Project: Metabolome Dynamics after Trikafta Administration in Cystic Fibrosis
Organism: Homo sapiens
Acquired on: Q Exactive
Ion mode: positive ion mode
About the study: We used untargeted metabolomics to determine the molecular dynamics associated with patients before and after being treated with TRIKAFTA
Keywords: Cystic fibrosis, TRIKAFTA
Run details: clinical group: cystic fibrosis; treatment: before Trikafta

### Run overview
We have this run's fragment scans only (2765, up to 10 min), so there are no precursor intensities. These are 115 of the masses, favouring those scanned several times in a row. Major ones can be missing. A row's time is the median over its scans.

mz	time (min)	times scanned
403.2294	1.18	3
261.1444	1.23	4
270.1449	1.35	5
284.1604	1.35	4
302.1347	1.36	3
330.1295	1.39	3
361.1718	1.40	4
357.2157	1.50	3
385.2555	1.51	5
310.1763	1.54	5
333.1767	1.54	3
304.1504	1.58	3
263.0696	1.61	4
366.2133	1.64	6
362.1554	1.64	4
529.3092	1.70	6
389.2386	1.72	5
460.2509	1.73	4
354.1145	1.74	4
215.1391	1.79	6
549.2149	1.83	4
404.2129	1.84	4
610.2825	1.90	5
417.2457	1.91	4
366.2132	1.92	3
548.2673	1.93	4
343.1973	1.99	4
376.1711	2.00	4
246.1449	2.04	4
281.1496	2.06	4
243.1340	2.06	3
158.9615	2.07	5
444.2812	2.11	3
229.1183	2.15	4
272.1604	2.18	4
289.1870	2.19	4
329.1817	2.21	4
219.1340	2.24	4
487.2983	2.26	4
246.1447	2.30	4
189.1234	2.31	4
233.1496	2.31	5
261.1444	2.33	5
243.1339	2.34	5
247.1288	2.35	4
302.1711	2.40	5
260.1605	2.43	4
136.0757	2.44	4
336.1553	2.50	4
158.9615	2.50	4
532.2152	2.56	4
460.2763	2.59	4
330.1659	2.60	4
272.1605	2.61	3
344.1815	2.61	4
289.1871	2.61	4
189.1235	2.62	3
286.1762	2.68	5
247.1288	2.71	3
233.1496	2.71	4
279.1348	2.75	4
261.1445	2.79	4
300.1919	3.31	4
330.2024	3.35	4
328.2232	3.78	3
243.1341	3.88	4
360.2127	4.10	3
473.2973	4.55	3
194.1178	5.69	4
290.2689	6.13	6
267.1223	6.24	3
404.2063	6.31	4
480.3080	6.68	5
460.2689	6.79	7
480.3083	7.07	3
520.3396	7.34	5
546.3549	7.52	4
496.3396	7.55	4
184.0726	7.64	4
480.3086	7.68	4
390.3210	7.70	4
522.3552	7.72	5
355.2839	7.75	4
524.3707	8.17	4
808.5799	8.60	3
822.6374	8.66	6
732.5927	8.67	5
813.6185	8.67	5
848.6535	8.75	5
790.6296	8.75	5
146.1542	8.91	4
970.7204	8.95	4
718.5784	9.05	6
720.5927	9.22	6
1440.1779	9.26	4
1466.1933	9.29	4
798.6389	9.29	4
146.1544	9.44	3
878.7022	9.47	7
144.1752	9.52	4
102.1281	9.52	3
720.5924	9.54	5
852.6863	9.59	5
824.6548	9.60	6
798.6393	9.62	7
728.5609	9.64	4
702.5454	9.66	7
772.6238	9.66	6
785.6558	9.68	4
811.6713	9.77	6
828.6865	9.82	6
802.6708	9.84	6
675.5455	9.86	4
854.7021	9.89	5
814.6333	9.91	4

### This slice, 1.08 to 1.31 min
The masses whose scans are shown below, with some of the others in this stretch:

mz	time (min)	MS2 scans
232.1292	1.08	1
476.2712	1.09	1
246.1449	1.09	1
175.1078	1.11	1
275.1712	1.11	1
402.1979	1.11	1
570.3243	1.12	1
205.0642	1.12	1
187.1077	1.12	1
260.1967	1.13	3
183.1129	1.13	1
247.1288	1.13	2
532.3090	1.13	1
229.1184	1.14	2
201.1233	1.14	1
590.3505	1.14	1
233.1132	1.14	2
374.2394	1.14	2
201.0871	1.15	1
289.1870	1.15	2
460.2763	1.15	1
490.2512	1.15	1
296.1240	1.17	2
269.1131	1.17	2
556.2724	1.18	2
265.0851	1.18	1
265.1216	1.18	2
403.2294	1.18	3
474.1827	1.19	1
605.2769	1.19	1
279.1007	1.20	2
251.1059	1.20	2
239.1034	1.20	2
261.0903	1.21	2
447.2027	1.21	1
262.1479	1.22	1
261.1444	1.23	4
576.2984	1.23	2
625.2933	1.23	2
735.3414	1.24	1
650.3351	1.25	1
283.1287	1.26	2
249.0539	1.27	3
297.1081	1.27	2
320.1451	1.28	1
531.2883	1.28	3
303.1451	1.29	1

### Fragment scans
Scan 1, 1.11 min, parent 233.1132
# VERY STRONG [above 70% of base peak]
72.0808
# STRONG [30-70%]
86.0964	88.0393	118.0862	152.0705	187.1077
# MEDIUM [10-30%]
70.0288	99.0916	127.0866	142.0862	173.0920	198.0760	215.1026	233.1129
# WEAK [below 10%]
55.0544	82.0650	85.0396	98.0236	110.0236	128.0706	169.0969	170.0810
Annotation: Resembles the [M+H]+ spectrum of aspartylleucine (CC(C)CC(NC(=O)C(N)CC(=O)O)C(=O)O, m/z 247.1288); the precursor differs by -CH2. Ion C9H17N2O5+, neutral C9H16N2O5. Reads as one CH2 fewer (demethylated form or lower homolog). The formula is firmer than the structure.
Peak formulas, by exact mass: 233.1129 precursor | 215.1026 C9H15N2O4+ (loss of H2O) | 198.0760 C9H12NO4+ (loss of H2O + NH3) | 187.1077 C8H15N2O3+ (loss of CH2O2) | 173.0920 C7H13N2O3+ (loss of C2H4O2) | 170.0810 C8H12NO3+ (loss of CH5NO2) | 169.0969 C8H13N2O2+ (loss of CH2O2 + H2O) | 152.0705 C8H10NO2+ | 142.0862 C7H12NO2+ (loss of C2H5NO3) | 127.0866 C6H11N2O+ | 118.0862 C5H12NO2+ | 110.0236 C5H4NO2+ | 99.0916 C5H11N2+ | 98.0236 C4H4NO2+ | 88.0393 C3H6NO2+ | 86.0964 C5H12N+ | 85.0396 C3H5N2O+ | 72.0808 C4H10N+ | 70.0288 C3H4NO+ | 55.0544 C4H7+

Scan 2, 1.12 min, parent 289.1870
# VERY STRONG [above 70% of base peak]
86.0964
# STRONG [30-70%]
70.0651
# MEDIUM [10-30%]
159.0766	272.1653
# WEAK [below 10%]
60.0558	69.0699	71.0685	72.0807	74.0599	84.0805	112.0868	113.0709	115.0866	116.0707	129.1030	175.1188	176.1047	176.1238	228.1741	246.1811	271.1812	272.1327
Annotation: Likely formula C12H24N4O4 ([M+H]+, ion C12H25N4O4+). (p = 0.97).
Structure candidates for C12H24N4O4 [M+H]+, most likely first: CC(C)CC(N)C(=O)NC(CCCNC(N)=O)C(=O)O (in silico) (0.16) | none of these (0.84)
Peak formulas, by exact mass: 175.1188 C6H15N4O2+ | 159.0766 C6H11N2O3+ | 115.0866 C5H11N2O+ | 113.0709 C5H9N2O+ | 112.0868 C5H10N3+ | 86.0964 C5H12N+ | 70.0651 C4H8N+ | 69.0699 C5H9+

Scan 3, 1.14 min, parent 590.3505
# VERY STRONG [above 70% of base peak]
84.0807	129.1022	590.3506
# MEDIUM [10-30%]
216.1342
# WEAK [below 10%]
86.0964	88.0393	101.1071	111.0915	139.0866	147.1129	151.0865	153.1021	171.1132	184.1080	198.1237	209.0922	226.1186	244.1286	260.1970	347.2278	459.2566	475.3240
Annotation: Likely formula C25H47N7O9 ([M+H]+, ion C25H48N7O9+). (p = 1.00).
Peak formulas, by exact mass: 590.3506 precursor | 459.2566 C19H35N6O7+ | 347.2278 C15H31N4O5+ | 260.1970 C12H26N3O3+ | 244.1286 C10H18N3O4+ | 226.1186 C10H16N3O3+ | 216.1342 C9H18N3O3+ | 209.0922 C10H13N2O3+ | 129.1022 C6H13N2O+ | 84.0807 C5H10N+

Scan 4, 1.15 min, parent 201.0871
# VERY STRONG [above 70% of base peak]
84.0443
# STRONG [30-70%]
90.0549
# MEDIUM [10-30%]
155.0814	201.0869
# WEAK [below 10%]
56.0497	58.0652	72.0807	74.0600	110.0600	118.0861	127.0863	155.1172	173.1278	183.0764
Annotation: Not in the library, but it fragments like Pyroglutamylvaline (CC(C)C(NC(=O)C1CCC(=O)N1)C(=O)O) offset by -28.0313 = -C2H4. Ion C8H13N2O4+, neutral C8H12N2O4. The formula is firmer than the structure.
Peak formulas, by exact mass: 201.0869 precursor | 183.0764 C8H11N2O3+ (loss of H2O) | 155.0814 C7H11N2O2+ (loss of CH2O2) | 127.0863 C6H11N2O+ (loss of C2H2O3) | 118.0861 C5H12NO2+ (loss of C3HNO2) | 110.0600 C6H8NO+ (loss of C2H5NO3) | 90.0549 C3H8NO2+ | 84.0443 C4H6NO+ | 72.0807 C4H10N+ | 58.0652 C3H8N+ | 56.0497 C3H6N+

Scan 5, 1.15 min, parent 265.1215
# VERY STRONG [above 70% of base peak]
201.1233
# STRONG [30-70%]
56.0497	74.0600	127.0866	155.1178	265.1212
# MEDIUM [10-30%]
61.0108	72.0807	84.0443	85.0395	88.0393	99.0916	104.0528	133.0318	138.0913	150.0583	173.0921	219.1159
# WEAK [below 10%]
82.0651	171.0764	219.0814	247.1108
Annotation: Likely formula C10H20N2O4S ([M+H]+, ion C10H21N2O4S+). (p = 0.99).
Structure candidates for C10H20N2O4S [M+H]+, most likely first: CC(C)C(NC(=O)C(N)CCS(C)=O)C(=O)O (in silico) (0.08) | CC(C)C(N)C(=O)NC(CC[S+](C)[O-])C(=O)O (0.03) | none of these (0.89)
Peak formulas, by exact mass: 265.1212 precursor | 247.1108 C10H19N2O3S+ (loss of H2O) | 219.1159 C9H19N2O2S+ (loss of CH2O2) | 201.1233 C9H17N2O3+ (loss of CH4OS) | 173.0921 C7H13N2O3+ (loss of C3H8OS) | 171.0764 C7H11N2O3+ | 155.1178 C8H15N2O+ | 150.0583 C5H12NO2S+ | 138.0913 C8H12NO+ | 133.0318 C5H9O2S+ | 127.0866 C6H11N2O+ | 104.0528 C4H10NS+ | 99.0916 C5H11N2+ | 88.0393 C3H6NO2+ | 85.0395 C3H5N2O+ | 84.0443 C4H6NO+ | 82.0651 C5H8N+ | 74.0600 C3H8NO+ | 72.0807 C4H10N+ | 61.0108 C2H5S+ | 56.0497 C3H6N+

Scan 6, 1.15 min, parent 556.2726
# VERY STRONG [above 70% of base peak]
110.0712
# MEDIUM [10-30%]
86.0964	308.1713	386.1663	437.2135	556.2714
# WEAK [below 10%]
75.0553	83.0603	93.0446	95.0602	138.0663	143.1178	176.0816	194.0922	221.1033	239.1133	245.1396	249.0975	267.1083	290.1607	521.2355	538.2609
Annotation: Likely formula C23H37N7O9 ([M+H]+, ion C23H38N7O9+). (p = 1.00).
Peak formulas, by exact mass: 556.2714 precursor | 437.2135 C19H29N6O6+ | 386.1663 C15H24N5O7+ | 143.1178 C7H15N2O+ | 110.0712 C5H8N3+ | 93.0446 C5H5N2+ | 86.0964 C5H12N+ | 83.0603 C4H7N2+

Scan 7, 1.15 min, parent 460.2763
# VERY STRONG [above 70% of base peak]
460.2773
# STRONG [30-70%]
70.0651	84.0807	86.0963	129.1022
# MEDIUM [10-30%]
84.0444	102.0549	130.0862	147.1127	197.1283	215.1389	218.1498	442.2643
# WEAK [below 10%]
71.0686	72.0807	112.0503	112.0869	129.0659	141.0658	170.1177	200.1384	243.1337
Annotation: Likely formula C20H37N5O7 ([M+H]+, ion C20H38N5O7+). (p = 0.99). Class: Polypeptides.
Structure candidates for C20H37N5O7 [M+H]+, most likely first: CC(C)CC(NC(=O)C(N)CCC(=O)O)C(=O)NC(C)C(=O)NC(CCCCN)C(=O)O (in silico) (0.14) | none of these (0.86)
Peak formulas, by exact mass: 460.2773 precursor | 442.2643 C20H36N5O6+ (loss of H2O) | 243.1337 C11H19N2O4+ | 218.1498 C9H20N3O3+ | 215.1389 C10H19N2O3+ | 200.1384 C9H18N3O2+ | 197.1283 C10H17N2O2+ | 170.1177 C9H16NO2+ | 147.1127 C6H15N2O2+ | 141.0658 C6H9N2O2+ | 130.0862 C6H12NO2+ | 129.1022 C6H13N2O+ | 129.0659 C5H9N2O2+ | 112.0869 C5H10N3+ | 112.0503 C4H6N3O+ | 102.0549 C4H8NO2+ | 86.0963 C5H12N+ | 84.0807 C5H10N+ | 84.0444 C4H6NO+ | 72.0807 C4H10N+ | 70.0651 C4H8N+

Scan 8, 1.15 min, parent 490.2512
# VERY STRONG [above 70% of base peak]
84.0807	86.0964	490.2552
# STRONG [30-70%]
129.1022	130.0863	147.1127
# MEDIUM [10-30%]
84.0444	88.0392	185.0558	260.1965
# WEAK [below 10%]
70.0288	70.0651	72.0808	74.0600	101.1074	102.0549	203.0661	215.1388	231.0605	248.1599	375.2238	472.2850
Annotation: Formula candidates: C20H36N5O9+ 0.54. If right, neutral C20H35N5O9, [M+H]+. If C20H36N5O9+: assigned product ions: 260.1965 C12H26N3O3+, 248.1599 C10H22N3O4+, 231.0605 C8H11N2O6+, 215.1388 C10H19N2O3+, 203.0661 C7H11N2O5+, 185.0558 C7H9N2O4+, 147.1127 C6H15N2O2+, 130.0863 C6H12NO2+, 129.1022 C6H13N2O+, 102.0549 C4H8NO2+, 88.0392 C3H6NO2+, 86.0964 C5H12N+, 84.0807 C5H10N+, 84.0444 C4H6NO+, 74.0600 C3H8NO+, 72.0808 C4H10N+, 70.0651 C4H8N+, 70.0288 C3H4NO+.

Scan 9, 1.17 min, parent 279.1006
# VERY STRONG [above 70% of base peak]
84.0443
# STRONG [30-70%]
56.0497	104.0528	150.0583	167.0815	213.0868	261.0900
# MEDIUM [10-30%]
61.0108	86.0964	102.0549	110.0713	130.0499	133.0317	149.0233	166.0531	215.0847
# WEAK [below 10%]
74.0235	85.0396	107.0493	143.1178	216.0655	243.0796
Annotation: Ion formula C10H19N2O5S+; adduct and structure open. (p = 1.00).
Peak formulas, by exact mass: 261.0900 C10H17N2O4S+ (loss of H2O) | 243.0796 C10H15N2O3S+ (loss of 2 H2O) | 215.0847 C9H15N2O2S+ (loss of CH2O2 + H2O) | 213.0868 C9H13N2O4+ | 167.0815 C8H11N2O2+ | 166.0531 C5H12NO3S+ | 150.0583 C5H12NO2S+ | 149.0233 C8H5O3+ | 143.1178 C7H15N2O+ | 133.0317 C5H9O2S+ | 130.0499 C5H8NO3+ | 107.0493 C7H7O+ | 104.0528 C4H10NS+ | 102.0549 C4H8NO2+ | 86.0964 C5H12N+ | 85.0396 C3H5N2O+ | 84.0443 C4H6NO+ | 74.0235 C2H4NO2+ | 61.0108 C2H5S+ | 56.0497 C3H6N+

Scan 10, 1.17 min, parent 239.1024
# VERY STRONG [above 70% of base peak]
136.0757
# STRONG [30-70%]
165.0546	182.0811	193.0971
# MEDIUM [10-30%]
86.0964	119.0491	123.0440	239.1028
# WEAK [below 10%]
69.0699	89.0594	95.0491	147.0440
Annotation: [M+H]+ of Gly-Tyr (C11H14N2O4); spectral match. NCC(=O)NC(Cc1ccc(O)cc1)C(=O)O.
Peak formulas, by exact mass: 239.1028 precursor | 193.0971 C10H13N2O2+ (loss of CH2O2) | 182.0811 C9H12NO3+ (*NC(Cc1ccc(O)cc1)C(=O)O) | 165.0546 C9H9O3+ (*C(Cc1ccc(O)cc1)C(=O)O) | 147.0440 C9H7O2+ (loss of C2H8N2O2) | 136.0757 C8H10NO+ tyrosine immonium | 123.0440 C7H7O2+ | 119.0491 C8H7O+

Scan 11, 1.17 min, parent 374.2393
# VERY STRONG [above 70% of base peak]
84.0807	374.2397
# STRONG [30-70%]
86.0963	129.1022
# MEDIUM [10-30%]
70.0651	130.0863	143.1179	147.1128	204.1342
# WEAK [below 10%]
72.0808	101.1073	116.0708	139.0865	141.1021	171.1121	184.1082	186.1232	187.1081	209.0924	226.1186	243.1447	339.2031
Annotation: Likely formula C16H31N5O5 ([M+H]+, ion C16H32N5O5+). (p = 0.98). Class: Polypeptides.
Structure candidates for C16H31N5O5 [M+H]+, most likely first: CC(C)CC(NC(=O)CN)C(=O)NCC(=O)NC(CCCCN)C(=O)O (in silico) (0.19) | none of these (0.81)
Peak formulas, by exact mass: 374.2397 precursor | 339.2031 C16H27N4O4+ (loss of H2O + NH3) | 243.1447 C10H19N4O3+ | 226.1186 C10H16N3O3+ | 204.1342 C8H18N3O3+ | 186.1232 C8H16N3O2+ | 184.1082 C8H14N3O2+ | 171.1121 C8H15N2O2+ | 147.1128 C6H15N2O2+ | 143.1179 C7H15N2O+ | 130.0863 C6H12NO2+ | 129.1022 C6H13N2O+ | 116.0708 C5H10NO2+ | 101.1073 C5H13N2+ | 86.0963 C5H12N+ | 84.0807 C5H10N+ | 72.0808 C4H10N+ | 70.0651 C4H8N+

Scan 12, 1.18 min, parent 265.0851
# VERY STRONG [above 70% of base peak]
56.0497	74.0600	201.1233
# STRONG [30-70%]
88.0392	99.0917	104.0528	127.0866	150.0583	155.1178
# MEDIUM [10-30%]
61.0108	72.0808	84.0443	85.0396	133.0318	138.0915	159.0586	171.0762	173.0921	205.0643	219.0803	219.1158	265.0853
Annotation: Likely formula C9H16N2O5S ([M+H]+, ion C9H17N2O5S+). (p = 1.00).
Structure candidates for C9H16N2O5S [M+H]+, most likely first: Asp-Met, CSCCC(NC(=O)C(N)CC(=O)O)C(=O)O (0.48) | none of these (0.52)
Peak formulas, by exact mass: 265.0853 precursor | 219.0803 C8H15N2O3S+ (loss of CH2O2) | 205.0643 C7H13N2O3S+ (loss of C2H4O2) | 201.1233 C9H17N2O3+ (loss of O2S) | 173.0921 C7H13N2O3+ (loss of C2H4O2S) | 171.0762 C7H11N2O3+ (loss of C2H6O2S) | 159.0586 C6H11N2OS+ | 155.1178 C8H15N2O+ | 150.0583 C5H12NO2S+ | 138.0915 C8H12NO+ | 133.0318 C5H9O2S+ | 127.0866 C6H11N2O+ | 104.0528 C4H10NS+ | 99.0917 C5H11N2+ | 88.0392 C3H6NO2+ | 85.0396 C3H5N2O+ | 84.0443 C4H6NO+ | 74.0600 C3H8NO+ | 72.0808 C4H10N+ | 61.0108 C2H5S+ | 56.0497 C3H6N+

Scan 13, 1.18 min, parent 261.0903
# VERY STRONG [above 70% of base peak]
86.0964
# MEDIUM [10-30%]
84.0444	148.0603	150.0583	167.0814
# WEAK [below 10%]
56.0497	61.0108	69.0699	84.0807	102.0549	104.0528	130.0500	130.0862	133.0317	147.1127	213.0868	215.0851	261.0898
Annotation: Ion formula C10H17N2O4S+; adduct and structure open. (p = 0.96). Class: Carboxylic acids and derivatives.
Peak formulas, by exact mass: 261.0898 precursor | 213.0868 C9H13N2O4+ (loss of CH4S) | 167.0814 C8H11N2O2+ (loss of C2H6O2S) | 150.0583 C5H12NO2S+ | 148.0603 C5H10NO4+ | 133.0317 C5H9O2S+ | 130.0500 C5H8NO3+ | 104.0528 C4H10NS+ | 86.0964 C5H12N+ | 84.0807 C5H10N+ | 84.0444 C4H6NO+ | 69.0699 C5H9+ | 56.0497 C3H6N+

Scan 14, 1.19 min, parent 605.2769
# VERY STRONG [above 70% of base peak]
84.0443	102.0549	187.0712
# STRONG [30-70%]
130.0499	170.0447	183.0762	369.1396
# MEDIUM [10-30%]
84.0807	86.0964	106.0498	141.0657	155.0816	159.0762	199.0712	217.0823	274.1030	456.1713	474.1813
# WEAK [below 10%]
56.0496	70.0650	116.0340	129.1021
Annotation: Fragments with one fitting formula: 159.0762 C6H11N2O3+, 155.0816 C7H11N2O2+, 141.0657 C6H9N2O2+, 130.0499 C5H8NO3+, 129.1021 C6H13N2O+, 116.0340 C4H6NO3+, 106.0498 C3H8NO3+, 102.0549 C4H8NO2+, 86.0964 C5H12N+, 84.0807 C5H10N+, 84.0443 C4H6NO+, 70.0650 C4H8N+, 56.0496 C3H6N+.

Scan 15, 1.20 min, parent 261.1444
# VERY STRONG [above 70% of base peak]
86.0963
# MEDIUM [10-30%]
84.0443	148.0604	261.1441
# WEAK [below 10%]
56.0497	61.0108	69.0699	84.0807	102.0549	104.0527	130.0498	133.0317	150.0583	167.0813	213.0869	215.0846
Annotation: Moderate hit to Leu-Glu, CC(C)CC(N)C(=O)NC(CCC(=O)O)C(=O)O; C11H20N2O5 as [M+H]+. The formula is firmer than the structure. Ambiguous: Isoleucylglutamate (CCC(C)C(N)C(=O)NC(CCC(=O)O)C(=O)O) fits too.
Peak formulas, by exact mass: 261.1441 precursor | 148.0604 C5H10NO4+ | 130.0498 C5H8NO3+ | 102.0549 C4H8NO2+ | 86.0963 C5H12N+ | 84.0807 C5H10N+ | 84.0443 C4H6NO+ | 69.0699 C5H9+

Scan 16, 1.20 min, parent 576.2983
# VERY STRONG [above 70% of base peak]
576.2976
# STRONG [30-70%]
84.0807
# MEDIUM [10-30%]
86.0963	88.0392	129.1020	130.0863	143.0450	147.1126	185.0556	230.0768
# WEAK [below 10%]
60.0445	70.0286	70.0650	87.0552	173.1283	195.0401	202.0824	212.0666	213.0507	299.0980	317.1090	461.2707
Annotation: Likely formula C23H41N7O10 ([M+H]+, ion C23H42N7O10+). (p = 0.99).
Peak formulas, by exact mass: 576.2976 precursor | 461.2707 C19H37N6O7+ | 317.1090 C11H17N4O7+ | 230.0768 C8H12N3O5+ | 213.0507 C8H9N2O5+ | 212.0666 C8H10N3O4+ | 202.0824 C7H12N3O4+ | 195.0401 C8H7N2O4+ | 185.0556 C7H9N2O4+ | 173.1283 C8H17N2O2+ | 147.1126 C6H15N2O2+ | 143.0450 C5H7N2O3+ | 130.0863 C6H12NO2+ | 129.1020 C6H13N2O+ | 88.0392 C3H6NO2+ | 87.0552 C3H7N2O+ | 86.0963 C5H12N+ | 84.0807 C5H10N+ | 70.0650 C4H8N+ | 70.0286 C3H4NO+ | 60.0445 C2H6NO+

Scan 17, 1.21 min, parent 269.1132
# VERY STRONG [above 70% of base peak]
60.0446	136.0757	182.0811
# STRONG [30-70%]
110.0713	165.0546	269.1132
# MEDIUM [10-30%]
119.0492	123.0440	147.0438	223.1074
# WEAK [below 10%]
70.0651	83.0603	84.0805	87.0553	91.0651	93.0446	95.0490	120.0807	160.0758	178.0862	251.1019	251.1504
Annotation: [M+H]+ of Ser-Tyr (C12H16N2O5); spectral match. NC(CO)C(=O)NC(Cc1ccc(O)cc1)C(=O)O.
Peak formulas, by exact mass: 269.1132 precursor | 251.1019 C12H15N2O4+ (loss of H2O) | 223.1074 C11H15N2O3+ (loss of CH2O2) | 182.0811 C9H12NO3+ (*NC(Cc1ccc(O)cc1)C(=O)O) | 178.0862 C10H12NO2+ (loss of C2H5NO3) | 165.0546 C9H9O3+ (*C(Cc1ccc(O)cc1)C(=O)O) | 160.0758 C10H10NO+ | 147.0438 C9H7O2+ | 136.0757 C8H10NO+ tyrosine immonium | 123.0440 C7H7O2+ | 119.0492 C8H7O+ | 87.0553 C3H7N2O+ | 60.0446 C2H6NO+

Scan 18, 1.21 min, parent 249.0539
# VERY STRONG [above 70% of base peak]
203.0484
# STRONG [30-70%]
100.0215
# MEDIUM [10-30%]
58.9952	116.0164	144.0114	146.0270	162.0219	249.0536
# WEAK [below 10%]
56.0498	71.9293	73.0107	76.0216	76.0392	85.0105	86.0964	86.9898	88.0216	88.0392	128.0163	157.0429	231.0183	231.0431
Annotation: Likely formula C8H12N2O5S ([M+H]+, ion C8H13N2O5S+). (p = 0.99).
Structure candidates for C8H12N2O5S [M+H]+, most likely first: CC1(C(=O)O)NC(C(=O)NCC(=O)O)CS1 (in silico) (0.17) | O=C(O)CNC(=O)C1CSCC(C(=O)O)N1 (in silico) (0.03) | none of these (0.80)
Peak formulas, by exact mass: 249.0536 precursor | 203.0484 C7H11N2O3S+ (loss of CH2O2) | 162.0219 C5H8NO3S+ (loss of C3H5NO2) | 157.0429 C6H9N2OS+ (loss of C2H4O4) | 146.0270 C5H8NO2S+ | 144.0114 C5H6NO2S+ | 128.0163 C5H6NOS+ | 116.0164 C4H6NOS+ | 100.0215 C4H6NS+ | 88.0392 C3H6NO2+ | 86.9898 C3H3OS+ | 86.0964 C5H12N+ | 76.0392 C2H6NO2+ | 58.9952 C2H3S+

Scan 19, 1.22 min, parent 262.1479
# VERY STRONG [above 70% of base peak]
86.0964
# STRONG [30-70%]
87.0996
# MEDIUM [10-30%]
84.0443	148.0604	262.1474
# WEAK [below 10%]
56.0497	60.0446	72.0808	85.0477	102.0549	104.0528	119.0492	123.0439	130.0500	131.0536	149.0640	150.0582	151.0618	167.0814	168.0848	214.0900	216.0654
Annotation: [M+H]+ of C11H20N2O5; a weak lead is Leu-Glu, CC(C)CC(N)C(=O)NC(CCC(=O)O)C(=O)O or something close to it. What was isolated is the M+1 isotope of that ion. (p = 0.51)

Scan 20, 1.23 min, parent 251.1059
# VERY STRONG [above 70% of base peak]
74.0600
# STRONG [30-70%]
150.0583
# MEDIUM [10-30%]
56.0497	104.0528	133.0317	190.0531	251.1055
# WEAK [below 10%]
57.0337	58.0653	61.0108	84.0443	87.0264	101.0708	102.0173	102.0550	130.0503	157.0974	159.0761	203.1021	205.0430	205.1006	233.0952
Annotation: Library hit: Thr-Met; C9H18N2O4S; [M+H]+; CSCCC(NC(=O)C(N)C(C)O)C(=O)O.
Peak formulas, by exact mass: 251.1055 precursor | 233.0952 C9H17N2O3S+ (loss of H2O) | 205.1006 C8H17N2O2S+ (loss of CH2O2) | 203.1021 C8H15N2O4+ (loss of CH4S) | 190.0531 C7H12NO3S+ (loss of C2H7NO) | 159.0761 C6H11N2O3+ (loss of C3H8OS) | 157.0974 C7H13N2O2+ (loss of C2H6O2S) | 150.0583 C5H12NO2S+ (*NC(CCSC)C(=O)O) | 133.0317 C5H9O2S+ (*C(CCSC)C(=O)O) | 130.0503 C5H8NO3+ | 104.0528 C4H10NS+ | 102.0550 C4H8NO2+ (*C(=O)C(N)C(C)O) | 101.0708 C4H9N2O+ | 84.0443 C4H6NO+ | 74.0600 C3H8NO+ | 61.0108 C2H5S+ | 58.0653 C3H8N+ | 57.0337 C3H5O+ | 56.0497 C3H6N+

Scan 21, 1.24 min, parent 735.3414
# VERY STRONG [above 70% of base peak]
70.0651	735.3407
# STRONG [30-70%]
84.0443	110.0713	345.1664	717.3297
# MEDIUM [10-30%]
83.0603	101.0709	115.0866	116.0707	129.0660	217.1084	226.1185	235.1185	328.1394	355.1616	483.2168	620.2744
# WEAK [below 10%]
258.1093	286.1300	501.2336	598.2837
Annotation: Best formula C39H47FN4O9 as [M+H]+; not identified further.
Peak formulas, by exact mass: 735.3407 precursor | 717.3297 C39H46FN4O8+ (loss of H2O) | 286.1300 C10H21FNO7+ | 235.1185 C11H15N4O2+ | 226.1185 C10H16N3O3+ | 217.1084 C11H13N4O+ | 129.0660 C5H9N2O2+ | 116.0707 C5H10NO2+ | 115.0866 C5H11N2O+ | 110.0713 C5H8N3+ | 101.0709 C4H9N2O+ | 84.0443 C4H6NO+ | 83.0603 C4H7N2+ | 70.0651 C4H8N+

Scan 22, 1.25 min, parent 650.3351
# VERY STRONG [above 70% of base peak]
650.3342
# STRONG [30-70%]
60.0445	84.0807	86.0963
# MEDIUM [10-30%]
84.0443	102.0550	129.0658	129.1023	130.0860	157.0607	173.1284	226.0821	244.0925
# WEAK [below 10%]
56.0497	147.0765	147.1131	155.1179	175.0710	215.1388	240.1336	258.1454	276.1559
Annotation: Fragments with one fitting formula: 173.1284 C8H17N2O2+, 157.0607 C6H9N2O3+, 155.1179 C8H15N2O+, 147.1131 C6H15N2O2+, 147.0765 C5H11N2O3+, 130.0860 C6H12NO2+, 129.1023 C6H13N2O+, 129.0658 C5H9N2O2+, 102.0550 C4H8NO2+, 86.0963 C5H12N+, 84.0807 C5H10N+, 84.0443 C4H6NO+, 60.0445 C2H6NO+, 56.0497 C3H6N+.

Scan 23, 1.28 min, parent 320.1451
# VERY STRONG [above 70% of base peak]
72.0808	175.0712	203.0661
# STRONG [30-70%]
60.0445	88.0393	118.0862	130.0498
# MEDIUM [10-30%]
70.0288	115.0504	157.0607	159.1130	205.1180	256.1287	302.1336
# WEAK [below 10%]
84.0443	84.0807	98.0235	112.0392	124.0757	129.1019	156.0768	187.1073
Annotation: Likely formula C12H21N3O7 ([M+H]+, ion C12H22N3O7+). (p = 1.00). Class: Polypeptides.
Structure candidates for C12H21N3O7 [M+H]+, most likely first: Asp-Ser-Val, CC(C)C(NC(=O)C(CO)NC(=O)C(N)CC(=O)O)C(=O)O (0.44) | none of these (0.56)
Peak formulas, by exact mass: 302.1336 C12H20N3O6+ (loss of H2O) | 256.1287 C11H18N3O4+ (loss of CH2O2 + H2O) | 205.1180 C8H17N2O4+ | 203.0661 C7H11N2O5+ | 187.1073 C8H15N2O3+ | 175.0712 C6H11N2O4+ | 159.1130 C7H15N2O2+ | 157.0607 C6H9N2O3+ | 156.0768 C6H10N3O2+ | 130.0498 C5H8NO3+ | 129.1019 C6H13N2O+ | 124.0757 C7H10NO+ | 118.0862 C5H12NO2+ | 115.0504 C4H7N2O2+ | 112.0392 C5H6NO2+ | 98.0235 C4H4NO2+ | 88.0393 C3H6NO2+ | 84.0807 C5H10N+ | 84.0443 C4H6NO+ | 72.0808 C4H10N+ | 70.0288 C3H4NO+ | 60.0445 C2H6NO+

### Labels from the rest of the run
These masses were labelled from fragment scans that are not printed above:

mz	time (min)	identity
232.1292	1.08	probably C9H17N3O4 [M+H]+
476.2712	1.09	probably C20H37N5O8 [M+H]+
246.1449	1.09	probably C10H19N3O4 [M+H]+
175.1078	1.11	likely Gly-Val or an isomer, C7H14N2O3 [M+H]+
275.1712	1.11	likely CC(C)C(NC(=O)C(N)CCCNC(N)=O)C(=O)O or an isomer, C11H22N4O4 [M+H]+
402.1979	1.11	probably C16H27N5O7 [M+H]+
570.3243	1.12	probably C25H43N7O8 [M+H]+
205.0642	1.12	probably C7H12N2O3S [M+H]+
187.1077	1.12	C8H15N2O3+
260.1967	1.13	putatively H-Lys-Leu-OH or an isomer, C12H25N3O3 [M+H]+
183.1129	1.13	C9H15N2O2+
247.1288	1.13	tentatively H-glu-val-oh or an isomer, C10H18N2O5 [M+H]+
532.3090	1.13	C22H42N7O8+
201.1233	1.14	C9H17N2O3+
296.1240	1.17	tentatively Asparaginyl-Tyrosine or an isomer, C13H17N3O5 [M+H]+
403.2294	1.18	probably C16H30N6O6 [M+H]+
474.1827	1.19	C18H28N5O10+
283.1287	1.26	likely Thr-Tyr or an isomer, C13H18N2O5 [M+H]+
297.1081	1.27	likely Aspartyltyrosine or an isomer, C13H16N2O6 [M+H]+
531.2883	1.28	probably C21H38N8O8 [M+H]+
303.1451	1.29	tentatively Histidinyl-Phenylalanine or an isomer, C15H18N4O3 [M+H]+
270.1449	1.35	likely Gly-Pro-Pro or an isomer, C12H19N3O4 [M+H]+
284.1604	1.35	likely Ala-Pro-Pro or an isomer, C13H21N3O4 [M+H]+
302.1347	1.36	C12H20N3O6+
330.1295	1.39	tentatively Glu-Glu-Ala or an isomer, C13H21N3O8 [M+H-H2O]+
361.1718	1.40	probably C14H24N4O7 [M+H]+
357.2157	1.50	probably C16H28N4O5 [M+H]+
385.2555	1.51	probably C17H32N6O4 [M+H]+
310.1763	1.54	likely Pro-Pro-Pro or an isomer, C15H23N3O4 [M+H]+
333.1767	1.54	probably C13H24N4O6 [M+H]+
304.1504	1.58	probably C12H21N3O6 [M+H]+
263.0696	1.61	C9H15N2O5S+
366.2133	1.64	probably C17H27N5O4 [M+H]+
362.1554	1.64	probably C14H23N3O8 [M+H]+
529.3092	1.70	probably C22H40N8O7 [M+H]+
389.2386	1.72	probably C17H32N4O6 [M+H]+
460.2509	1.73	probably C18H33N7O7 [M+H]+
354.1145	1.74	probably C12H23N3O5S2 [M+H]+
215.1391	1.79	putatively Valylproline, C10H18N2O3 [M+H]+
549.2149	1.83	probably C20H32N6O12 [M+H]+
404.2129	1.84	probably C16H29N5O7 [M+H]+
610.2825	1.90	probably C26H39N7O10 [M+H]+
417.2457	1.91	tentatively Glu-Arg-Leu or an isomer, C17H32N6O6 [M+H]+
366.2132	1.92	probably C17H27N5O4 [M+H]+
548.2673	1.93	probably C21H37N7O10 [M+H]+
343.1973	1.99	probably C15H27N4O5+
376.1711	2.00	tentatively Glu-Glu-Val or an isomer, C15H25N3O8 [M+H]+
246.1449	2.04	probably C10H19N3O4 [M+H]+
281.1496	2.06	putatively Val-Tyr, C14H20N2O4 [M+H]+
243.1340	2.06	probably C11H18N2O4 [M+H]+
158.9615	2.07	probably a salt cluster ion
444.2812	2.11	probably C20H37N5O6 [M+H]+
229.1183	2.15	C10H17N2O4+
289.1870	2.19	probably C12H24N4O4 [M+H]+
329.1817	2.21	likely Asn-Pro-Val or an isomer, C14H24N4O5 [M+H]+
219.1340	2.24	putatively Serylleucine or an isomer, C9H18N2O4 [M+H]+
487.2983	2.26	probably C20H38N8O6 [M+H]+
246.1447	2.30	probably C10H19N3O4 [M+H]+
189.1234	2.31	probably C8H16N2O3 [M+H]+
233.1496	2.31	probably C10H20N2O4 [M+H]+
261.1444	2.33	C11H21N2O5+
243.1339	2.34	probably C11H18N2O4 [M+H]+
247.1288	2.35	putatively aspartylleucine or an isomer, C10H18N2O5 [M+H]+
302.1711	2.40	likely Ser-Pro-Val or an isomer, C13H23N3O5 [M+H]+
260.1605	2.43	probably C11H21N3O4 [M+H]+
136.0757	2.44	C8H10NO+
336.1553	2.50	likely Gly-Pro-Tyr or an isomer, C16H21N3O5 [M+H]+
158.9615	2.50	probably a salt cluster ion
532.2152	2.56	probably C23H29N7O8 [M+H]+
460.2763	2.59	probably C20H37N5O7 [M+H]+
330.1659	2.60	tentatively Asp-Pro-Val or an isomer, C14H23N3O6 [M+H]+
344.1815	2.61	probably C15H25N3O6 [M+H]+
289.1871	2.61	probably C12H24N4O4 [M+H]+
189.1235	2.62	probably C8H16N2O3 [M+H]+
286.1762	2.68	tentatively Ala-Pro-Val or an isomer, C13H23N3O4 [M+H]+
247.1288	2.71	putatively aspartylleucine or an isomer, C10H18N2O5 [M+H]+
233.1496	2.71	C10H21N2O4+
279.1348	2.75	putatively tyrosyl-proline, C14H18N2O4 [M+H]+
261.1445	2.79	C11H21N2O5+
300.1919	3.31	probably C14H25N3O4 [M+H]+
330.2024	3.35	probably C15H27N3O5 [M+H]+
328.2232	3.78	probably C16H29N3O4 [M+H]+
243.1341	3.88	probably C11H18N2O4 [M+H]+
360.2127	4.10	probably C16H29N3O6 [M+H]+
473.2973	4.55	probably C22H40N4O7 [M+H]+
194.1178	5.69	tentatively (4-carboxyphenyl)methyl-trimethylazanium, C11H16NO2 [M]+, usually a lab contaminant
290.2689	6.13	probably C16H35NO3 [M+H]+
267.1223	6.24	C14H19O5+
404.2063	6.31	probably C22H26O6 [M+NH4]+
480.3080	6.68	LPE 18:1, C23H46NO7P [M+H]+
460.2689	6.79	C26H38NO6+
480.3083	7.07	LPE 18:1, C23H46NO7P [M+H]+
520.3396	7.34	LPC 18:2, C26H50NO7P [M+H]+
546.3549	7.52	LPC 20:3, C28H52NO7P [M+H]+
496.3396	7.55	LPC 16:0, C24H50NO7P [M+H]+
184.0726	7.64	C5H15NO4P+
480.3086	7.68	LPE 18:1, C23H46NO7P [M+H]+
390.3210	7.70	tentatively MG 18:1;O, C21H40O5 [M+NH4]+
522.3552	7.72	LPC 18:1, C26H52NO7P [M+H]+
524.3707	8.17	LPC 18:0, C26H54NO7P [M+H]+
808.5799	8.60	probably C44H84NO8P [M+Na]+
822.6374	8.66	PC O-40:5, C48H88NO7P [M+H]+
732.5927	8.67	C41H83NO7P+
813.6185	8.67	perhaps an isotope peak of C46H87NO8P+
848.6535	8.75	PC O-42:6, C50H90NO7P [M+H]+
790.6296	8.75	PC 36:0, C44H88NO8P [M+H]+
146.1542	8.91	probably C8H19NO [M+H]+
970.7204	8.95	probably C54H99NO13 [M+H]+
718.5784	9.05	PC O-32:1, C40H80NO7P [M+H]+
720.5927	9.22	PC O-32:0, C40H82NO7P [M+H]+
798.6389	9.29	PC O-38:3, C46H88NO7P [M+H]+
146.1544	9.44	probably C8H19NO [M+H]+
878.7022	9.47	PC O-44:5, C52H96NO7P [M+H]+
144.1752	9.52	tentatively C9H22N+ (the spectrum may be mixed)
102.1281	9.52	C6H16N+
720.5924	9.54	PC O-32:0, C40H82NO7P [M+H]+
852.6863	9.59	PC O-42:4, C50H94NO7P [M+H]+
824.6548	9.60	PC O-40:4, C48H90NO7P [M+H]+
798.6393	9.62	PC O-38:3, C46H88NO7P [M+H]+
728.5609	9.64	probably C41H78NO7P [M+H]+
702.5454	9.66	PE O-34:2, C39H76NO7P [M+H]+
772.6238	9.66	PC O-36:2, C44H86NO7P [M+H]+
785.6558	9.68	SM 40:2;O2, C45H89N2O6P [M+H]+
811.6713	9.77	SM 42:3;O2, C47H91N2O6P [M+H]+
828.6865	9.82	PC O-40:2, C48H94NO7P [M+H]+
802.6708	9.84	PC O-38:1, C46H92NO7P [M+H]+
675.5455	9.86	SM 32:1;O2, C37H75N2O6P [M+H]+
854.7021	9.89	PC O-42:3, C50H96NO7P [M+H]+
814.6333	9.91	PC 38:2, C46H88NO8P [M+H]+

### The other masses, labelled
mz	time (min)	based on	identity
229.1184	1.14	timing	probably [M+H-H2O]+ of the molecule that gives 247.1288 (tentatively H-glu-val-oh or an isomer)
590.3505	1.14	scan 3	probably C25H47N7O9 [M+H]+
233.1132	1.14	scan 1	probably C9H16N2O5 [M+H]+
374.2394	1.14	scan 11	probably C16H31N5O5 [M+H]+
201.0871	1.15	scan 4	C8H13N2O4+
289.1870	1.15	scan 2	probably C12H24N4O4 [M+H]+
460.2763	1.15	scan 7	probably C20H37N5O7 [M+H]+
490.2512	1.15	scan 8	unlabelled
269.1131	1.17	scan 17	putatively Ser-Tyr, C12H16N2O5 [M+H]+
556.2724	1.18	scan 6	probably C23H37N7O9 [M+H]+
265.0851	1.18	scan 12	probably C9H16N2O5S [M+H]+
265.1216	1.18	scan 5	probably C10H20N2O4S [M+H]+
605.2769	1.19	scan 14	unlabelled
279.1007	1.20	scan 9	C10H19N2O5S+
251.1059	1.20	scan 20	putatively Thr-Met, C9H18N2O4S [M+H]+
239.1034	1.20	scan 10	putatively Gly-Tyr, C11H14N2O4 [M+H]+
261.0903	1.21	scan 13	C10H17N2O4S+
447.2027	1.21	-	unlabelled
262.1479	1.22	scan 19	perhaps an isotope peak of C11H21N2O5+
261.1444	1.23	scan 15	tentatively Leu-Glu or an isomer, C11H20N2O5 [M+H]+
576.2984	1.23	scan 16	probably C23H41N7O10 [M+H]+
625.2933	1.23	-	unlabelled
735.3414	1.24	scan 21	probably C39H47FN4O9 [M+H]+
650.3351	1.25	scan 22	unlabelled
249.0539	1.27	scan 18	probably C8H12N2O5S [M+H]+
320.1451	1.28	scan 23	probably C12H21N3O7 [M+H]+
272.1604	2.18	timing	probably [M+H-NH3]+ of the molecule that gives 289.1870 (C12H24N4O4)
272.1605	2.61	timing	probably [M+H-NH3]+ of the molecule that gives 289.1871 (C12H24N4O4)
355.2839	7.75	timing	probably [M+H-H2O]+ of the molecule that gives 390.3210 (tentatively MG 18:1;O)
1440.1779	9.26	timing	probably [2M+H]+ of the molecule that gives 720.5927 (PC O-32:0)
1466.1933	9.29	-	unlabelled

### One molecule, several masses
- At 1.13 min, 2 masses probably come from one molecule, tentatively H-glu-val-oh or an isomer (C10H18N2O5): 247.1288 [M+H]+ and 229.1184 [M+H-H2O]+.
- At 2.19 min, 2 masses probably come from one molecule, C12H24N4O4: 289.1870 [M+H]+ and 272.1604 [M+H-NH3]+.
- At 2.61 min, 2 masses probably come from one molecule, C12H24N4O4: 289.1871 [M+H]+ and 272.1605 [M+H-NH3]+.
- At 7.70 min, 2 masses probably come from one molecule, tentatively MG 18:1;O (C21H40O5): 390.3210 [M+NH4]+ and 355.2839 [M+H-H2O]+.
- At 9.22 min, 2 masses probably come from one molecule, PC O-32:0 (C40H82NO7P): 720.5927 [M+H]+ and 1440.1779 [2M+H]+.